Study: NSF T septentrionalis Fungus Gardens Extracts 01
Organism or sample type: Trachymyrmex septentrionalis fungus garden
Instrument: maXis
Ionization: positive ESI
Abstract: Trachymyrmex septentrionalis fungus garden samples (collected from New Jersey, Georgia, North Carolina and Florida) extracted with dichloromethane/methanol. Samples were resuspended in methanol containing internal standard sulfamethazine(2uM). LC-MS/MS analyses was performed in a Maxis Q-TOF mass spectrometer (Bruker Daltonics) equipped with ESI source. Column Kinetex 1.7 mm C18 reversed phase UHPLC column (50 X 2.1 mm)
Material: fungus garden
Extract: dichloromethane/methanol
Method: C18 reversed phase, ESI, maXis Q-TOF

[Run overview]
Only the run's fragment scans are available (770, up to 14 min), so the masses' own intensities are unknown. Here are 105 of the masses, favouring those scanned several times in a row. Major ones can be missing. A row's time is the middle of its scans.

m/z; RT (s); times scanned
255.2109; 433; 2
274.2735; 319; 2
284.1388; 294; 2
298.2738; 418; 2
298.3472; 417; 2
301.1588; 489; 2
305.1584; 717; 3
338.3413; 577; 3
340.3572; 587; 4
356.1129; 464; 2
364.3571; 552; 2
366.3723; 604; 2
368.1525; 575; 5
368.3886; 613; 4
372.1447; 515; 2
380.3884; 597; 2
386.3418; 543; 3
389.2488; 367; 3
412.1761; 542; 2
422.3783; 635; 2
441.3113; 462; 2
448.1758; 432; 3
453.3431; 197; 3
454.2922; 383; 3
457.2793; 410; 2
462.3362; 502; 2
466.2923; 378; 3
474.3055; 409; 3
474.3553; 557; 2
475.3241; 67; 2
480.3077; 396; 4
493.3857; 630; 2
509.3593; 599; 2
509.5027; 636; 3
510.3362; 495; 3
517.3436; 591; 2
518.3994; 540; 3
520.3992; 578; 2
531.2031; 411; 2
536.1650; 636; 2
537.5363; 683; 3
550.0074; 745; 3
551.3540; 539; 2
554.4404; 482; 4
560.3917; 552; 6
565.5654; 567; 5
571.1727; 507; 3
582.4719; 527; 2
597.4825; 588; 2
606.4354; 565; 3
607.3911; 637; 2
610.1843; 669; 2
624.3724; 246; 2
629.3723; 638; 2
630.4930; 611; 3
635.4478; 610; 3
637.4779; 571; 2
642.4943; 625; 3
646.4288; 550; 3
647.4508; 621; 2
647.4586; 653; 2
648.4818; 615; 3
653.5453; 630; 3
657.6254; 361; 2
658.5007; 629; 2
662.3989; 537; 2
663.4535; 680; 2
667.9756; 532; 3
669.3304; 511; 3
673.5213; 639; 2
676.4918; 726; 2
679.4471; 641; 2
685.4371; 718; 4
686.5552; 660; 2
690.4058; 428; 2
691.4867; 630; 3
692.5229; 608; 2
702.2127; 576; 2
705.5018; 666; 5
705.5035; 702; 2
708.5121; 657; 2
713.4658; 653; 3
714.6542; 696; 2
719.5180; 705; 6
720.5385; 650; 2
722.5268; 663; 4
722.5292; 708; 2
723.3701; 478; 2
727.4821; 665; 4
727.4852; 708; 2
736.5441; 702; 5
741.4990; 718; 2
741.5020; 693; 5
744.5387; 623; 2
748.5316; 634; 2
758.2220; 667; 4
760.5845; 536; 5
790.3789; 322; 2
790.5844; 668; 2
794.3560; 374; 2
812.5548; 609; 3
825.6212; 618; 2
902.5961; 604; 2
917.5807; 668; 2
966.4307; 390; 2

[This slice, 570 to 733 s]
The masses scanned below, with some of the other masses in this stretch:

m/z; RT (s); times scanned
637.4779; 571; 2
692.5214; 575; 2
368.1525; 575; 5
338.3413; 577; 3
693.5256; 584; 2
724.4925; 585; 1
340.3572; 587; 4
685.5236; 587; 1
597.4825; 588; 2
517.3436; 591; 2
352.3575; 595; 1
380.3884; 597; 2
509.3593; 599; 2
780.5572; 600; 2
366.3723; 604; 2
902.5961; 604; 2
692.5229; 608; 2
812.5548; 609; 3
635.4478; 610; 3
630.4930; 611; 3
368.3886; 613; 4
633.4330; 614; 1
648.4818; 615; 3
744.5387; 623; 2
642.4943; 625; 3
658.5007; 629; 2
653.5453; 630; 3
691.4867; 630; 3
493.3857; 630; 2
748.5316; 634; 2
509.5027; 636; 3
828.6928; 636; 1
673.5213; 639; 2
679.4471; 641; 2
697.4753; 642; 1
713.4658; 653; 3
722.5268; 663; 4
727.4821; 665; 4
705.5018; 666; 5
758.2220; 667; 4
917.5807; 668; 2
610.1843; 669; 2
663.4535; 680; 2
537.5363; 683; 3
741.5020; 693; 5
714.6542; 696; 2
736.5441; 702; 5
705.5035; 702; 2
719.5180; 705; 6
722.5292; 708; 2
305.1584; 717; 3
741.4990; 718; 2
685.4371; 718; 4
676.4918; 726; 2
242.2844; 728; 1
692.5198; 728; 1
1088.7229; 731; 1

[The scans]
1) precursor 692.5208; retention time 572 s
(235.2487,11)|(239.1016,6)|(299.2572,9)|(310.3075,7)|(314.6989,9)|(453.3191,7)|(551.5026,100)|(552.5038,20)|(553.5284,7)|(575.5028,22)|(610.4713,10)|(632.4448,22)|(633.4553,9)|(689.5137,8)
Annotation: Fragments are those of a phosphatidylethanolamine. Mass fits PE 32:0, C37H74NO8P, as [M+H]+. Sum composition; the individual chains are not resolved.
Assigned peaks:
  551.5026 C35H67O4+
  299.2572 C18H35O3+

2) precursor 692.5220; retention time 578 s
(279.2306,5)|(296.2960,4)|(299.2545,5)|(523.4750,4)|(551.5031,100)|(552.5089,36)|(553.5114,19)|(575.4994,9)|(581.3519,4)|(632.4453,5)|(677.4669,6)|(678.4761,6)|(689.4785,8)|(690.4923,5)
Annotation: phosphatidylethanolamine; PE 32:0; C37H74NO8P; [M+H]+. Sum composition; the individual chains are not resolved.
Assigned peaks:
  551.5031 C35H67O4+
  279.2306 C18H31O2+

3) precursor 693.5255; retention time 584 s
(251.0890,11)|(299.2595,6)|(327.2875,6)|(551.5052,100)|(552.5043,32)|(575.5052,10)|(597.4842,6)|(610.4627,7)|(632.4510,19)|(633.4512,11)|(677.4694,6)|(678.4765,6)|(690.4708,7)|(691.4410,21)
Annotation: Tentative composition C37H75NO8P+. What was isolated is the M+1 isotope of that ion.

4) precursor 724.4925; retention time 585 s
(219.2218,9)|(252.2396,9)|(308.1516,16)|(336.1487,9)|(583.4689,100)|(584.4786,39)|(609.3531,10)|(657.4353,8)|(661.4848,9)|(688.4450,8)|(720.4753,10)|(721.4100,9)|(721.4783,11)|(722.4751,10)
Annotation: Level 3: PE 35:5 | C40H70NO8P | [M+H]+. Only the total of carbons and double bonds is known.
Assigned peaks:
  609.3531 C33H54O8P+
  584.4786 C34H67NO4P+

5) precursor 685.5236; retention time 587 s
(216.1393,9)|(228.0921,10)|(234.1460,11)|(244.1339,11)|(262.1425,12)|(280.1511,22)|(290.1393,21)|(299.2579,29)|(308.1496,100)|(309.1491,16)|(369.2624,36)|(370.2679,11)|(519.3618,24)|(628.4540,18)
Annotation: Tentative composition C39H73O9+. This scan alone may not settle the call.

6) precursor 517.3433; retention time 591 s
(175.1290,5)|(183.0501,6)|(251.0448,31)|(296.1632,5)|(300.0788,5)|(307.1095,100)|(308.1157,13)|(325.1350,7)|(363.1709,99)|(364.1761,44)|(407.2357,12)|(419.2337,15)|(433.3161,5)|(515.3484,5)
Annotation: Likely formula C31H49O4P ([M+H]+, ion C31H50O4P+). Class: Organic phosphoric acids and derivatives.
Assigned peaks:
  419.2337 C24H36O4P+ loss of C7H14
  407.2357 C23H36O4P+
  363.1709 C20H28O4P+
  307.1095 C16H20O4P+
Ranked candidates for C31H49O4P [M+H]+:
  CC(C)OP(=O)(Oc1ccc(C(C)(C)C)cc1C(C)(C)C)Oc1ccc(C(C)(C)C)cc1C(C)(C)C (in silico) 14%
  CCCOP(=O)(Oc1ccc(C(C)(C)C)cc1C(C)(C)C)Oc1ccc(C(C)(C)C)cc1C(C)(C)C (in silico) 6%
  other 80%

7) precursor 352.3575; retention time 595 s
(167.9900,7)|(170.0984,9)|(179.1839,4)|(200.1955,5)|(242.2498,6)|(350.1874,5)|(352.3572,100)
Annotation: Tentative composition C23H46NO+. This scan alone may not settle the call.

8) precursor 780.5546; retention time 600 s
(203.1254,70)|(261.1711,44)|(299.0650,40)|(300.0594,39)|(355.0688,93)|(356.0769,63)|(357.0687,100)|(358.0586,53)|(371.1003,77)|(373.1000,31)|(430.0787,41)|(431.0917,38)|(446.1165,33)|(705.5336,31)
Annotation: Tentative composition C44H79NO8P+. This scan alone may not settle the call.

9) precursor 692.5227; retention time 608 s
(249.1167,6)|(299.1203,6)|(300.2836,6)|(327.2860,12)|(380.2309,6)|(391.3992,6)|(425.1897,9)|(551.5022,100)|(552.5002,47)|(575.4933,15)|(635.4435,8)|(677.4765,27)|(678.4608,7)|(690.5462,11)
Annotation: PE 32:0, C37H74NO8P, [M+H]+; phosphatidylethanolamine by its class-specific fragments. Only the total of carbons and double bonds is known.
Assigned peaks:
  552.5002 C34H66NO4+
  551.5022 C35H67O4+

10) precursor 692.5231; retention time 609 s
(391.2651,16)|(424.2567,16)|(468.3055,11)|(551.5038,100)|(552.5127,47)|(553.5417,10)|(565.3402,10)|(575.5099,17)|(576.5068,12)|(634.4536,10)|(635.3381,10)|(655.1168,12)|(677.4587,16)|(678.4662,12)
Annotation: phosphatidylethanolamine; PE 32:0; C37H74NO8P; [M+H]+.
Assigned peaks:
  551.5038 C35H67O4+

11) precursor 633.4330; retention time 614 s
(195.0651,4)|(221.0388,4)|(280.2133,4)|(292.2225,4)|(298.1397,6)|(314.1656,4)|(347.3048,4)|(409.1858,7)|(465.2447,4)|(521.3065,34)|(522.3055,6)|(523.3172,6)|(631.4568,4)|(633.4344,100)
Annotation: Tentative composition C35H62NaO8+.
Assigned peaks:
  633.4344 C35H62NaO8+ precursor
  521.3065 C27H46NaO8+
  465.2447 C23H38NaO8+
  195.0651 C10H11O4+

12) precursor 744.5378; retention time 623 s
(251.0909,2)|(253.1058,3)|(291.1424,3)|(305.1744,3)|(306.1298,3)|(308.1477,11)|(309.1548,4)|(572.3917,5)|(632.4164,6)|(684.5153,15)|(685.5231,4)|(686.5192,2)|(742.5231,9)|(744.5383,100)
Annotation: Precursor loses C2H4O2 to 684.5153.

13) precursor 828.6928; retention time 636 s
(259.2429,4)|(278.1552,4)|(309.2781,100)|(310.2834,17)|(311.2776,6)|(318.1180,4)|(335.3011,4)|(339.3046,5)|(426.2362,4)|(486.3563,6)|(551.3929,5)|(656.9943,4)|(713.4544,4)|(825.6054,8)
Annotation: Tentatively CCCCCCCCC=CCCCCCCCC(=O)OCCOCCOCCOCCOCCOCCOC(=O)CCCCCCCC=CCCCCCCCC or a related isomer (C48H90O9, [M+NH4]+). This scan alone may not settle the call.
Assigned peaks:
  339.3046 C25H39+
  309.2781 C20H37O2+

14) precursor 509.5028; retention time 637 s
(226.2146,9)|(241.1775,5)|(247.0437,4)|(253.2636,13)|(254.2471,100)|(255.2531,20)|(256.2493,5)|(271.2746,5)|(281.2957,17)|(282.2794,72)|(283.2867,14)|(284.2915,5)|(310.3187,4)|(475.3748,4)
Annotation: Likely formula C32H64N2O2 ([M+H]+, ion C32H65N2O2+). Class: Fatty Acyls.
Assigned peaks:
  282.2794 C18H36NO+
  281.2957 C18H37N2+
  271.2746 C16H35N2O+
  254.2471 C16H32NO+
  253.2636 C16H33N2+
Ranked candidates for C32H64N2O2 [M+H]+:
  N-[2-(tetradecanoylamino)ethyl]hexadecanamide, CCCCCCCCCCCCCCCC(=O)NCCNC(=O)CCCCCCCCCCCCC 50%
  other 50%

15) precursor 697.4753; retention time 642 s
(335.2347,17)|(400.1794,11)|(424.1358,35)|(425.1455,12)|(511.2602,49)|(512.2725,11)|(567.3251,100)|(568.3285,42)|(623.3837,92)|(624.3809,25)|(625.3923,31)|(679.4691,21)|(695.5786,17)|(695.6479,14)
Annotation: Tentative composition C40H68NNaO5P+. What was isolated is the M+1 isotope of that ion.

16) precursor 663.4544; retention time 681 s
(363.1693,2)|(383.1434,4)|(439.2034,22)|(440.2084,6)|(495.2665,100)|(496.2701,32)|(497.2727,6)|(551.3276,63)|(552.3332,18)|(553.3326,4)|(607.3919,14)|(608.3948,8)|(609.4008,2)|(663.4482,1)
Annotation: Tris(2,4-di-tert-butylphenyl)phosphate, C42H63O4P, [M+H]+, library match (level 2). SMILES CC(C)(C)c1cc(C(C)(C)C)ccc1OP(=O)(Oc1ccc(C(C)(C)C)cc1C(C)(C)C)Oc1ccc(C(C)(C)C)cc1C(C)(C)C.
Assigned peaks:
  663.4482 C42H64O4P+ precursor
  607.3919 C38H56O4P+ loss of C4H8
  551.3276 C34H48O4P+
  495.2665 C30H40O4P+
  439.2034 C26H32O4P+

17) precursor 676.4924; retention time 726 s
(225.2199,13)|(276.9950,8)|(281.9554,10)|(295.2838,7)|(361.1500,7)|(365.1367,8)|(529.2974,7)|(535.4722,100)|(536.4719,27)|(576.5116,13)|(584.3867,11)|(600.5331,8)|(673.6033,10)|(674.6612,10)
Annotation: [M+H]+ of PE 31:1, C36H70NO8P (rule-based lipid annotation).
Assigned peaks:
  576.5116 C33H71NO4P+ loss of C3O4
  535.4722 C34H63O4+

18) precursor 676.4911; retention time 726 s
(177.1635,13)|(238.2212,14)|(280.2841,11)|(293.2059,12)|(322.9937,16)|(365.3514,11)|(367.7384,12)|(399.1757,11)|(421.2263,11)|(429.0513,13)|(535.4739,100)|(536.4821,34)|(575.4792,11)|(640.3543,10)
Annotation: Fragments are those of a phosphatidylethanolamine. Mass fits PE 31:1, C36H70NO8P, as [M+H]+.
Assigned peaks:
  575.4792 C33H68O5P+
  536.4821 C30H67NO4P+
  535.4739 C34H63O4+
  177.1635 C13H21+

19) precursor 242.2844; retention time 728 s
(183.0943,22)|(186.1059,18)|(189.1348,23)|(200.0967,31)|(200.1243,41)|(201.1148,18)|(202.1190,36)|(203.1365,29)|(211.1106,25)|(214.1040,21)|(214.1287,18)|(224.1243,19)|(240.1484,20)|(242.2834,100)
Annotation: Tentative composition C16H36N+. Much of the strong signal is not assigned to this ion.

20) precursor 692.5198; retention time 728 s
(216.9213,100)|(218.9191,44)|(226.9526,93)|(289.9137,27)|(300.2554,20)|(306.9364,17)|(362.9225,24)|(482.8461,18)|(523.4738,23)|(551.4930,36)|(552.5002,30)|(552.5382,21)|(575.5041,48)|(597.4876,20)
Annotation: Reads as inorganic or metal-containing ion.

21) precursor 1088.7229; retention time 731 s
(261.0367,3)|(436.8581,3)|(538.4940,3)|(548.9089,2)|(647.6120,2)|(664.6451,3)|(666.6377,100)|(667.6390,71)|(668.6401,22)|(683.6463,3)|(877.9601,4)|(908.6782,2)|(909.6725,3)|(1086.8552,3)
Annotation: Tentative composition C54H107NO18P+. Class: Sphingolipids.
Assigned peaks:
  666.6377 C42H84NO4+
Ranked candidates for C54H106NO18P [M+H]+:
  MIPC t18:0/24:0, CCCCCCCCCCCCCCCCCCCCCCC(O)C(=O)NC(COP(=O)(O)OC1C(O)C(O)C(O)C(O)C1OC1OC(CO)C(O)C(O)C1O)C(O)C(O)CCCCCCCCCCCCCC 14%
  other 86%

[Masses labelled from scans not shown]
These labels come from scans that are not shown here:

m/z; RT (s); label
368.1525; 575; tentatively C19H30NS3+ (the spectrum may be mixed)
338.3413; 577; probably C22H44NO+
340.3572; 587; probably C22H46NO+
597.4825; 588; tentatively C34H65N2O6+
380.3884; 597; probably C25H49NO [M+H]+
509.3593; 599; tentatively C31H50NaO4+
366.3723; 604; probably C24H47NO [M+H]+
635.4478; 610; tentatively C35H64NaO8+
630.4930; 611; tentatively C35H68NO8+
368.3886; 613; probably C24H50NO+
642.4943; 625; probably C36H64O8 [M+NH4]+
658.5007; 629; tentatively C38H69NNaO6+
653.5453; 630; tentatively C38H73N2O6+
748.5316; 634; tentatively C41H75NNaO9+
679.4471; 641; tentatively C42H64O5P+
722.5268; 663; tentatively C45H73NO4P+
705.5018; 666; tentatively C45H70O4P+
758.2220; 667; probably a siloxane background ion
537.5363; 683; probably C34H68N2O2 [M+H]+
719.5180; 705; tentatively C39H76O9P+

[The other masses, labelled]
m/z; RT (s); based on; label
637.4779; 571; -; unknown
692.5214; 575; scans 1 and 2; PE 32:0, C37H74NO8P [M+H]+
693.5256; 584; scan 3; perhaps an isotope peak of C37H75NO8P+
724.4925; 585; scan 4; PE 35:5, C40H70NO8P [M+H]+
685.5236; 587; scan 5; tentatively C39H73O9+
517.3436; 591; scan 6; probably C31H49O4P [M+H]+
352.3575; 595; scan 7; tentatively C23H46NO+
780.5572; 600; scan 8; tentatively C44H79NO8P+
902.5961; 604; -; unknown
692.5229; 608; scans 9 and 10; PE 32:0, C37H74NO8P [M+H]+
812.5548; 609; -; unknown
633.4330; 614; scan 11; tentatively C35H62NaO8+
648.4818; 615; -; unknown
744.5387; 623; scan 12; unknown
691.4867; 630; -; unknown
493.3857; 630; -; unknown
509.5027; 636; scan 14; probably C32H64N2O2 [M+H]+
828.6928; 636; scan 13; tentatively CCCCCCCCC=CCCCCCCCC(=O)OCCOCCOCCOCCOCCOCCOC(=O)CCCCCCCC=CCCCCCCCC or an isomer, C48H90O9 [M+NH4]+, usually a lab contaminant
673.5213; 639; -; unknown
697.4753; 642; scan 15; perhaps an isotope peak of C40H68NNaO5P+
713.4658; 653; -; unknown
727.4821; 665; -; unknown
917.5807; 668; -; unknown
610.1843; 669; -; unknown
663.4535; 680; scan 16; putatively Tris(2,4-di-tert-butylphenyl)phosphate, C42H63O4P [M+H]+, usually a lab contaminant
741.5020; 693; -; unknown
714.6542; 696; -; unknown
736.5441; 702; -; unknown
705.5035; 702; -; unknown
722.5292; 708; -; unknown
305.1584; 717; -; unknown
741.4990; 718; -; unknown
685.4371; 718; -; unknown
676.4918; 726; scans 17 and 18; PE 31:1, C36H70NO8P [M+H]+
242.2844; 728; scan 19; tentatively C16H36N+ (the spectrum may be mixed)
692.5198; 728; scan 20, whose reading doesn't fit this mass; unknown
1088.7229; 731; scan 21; tentatively C54H107NO18P+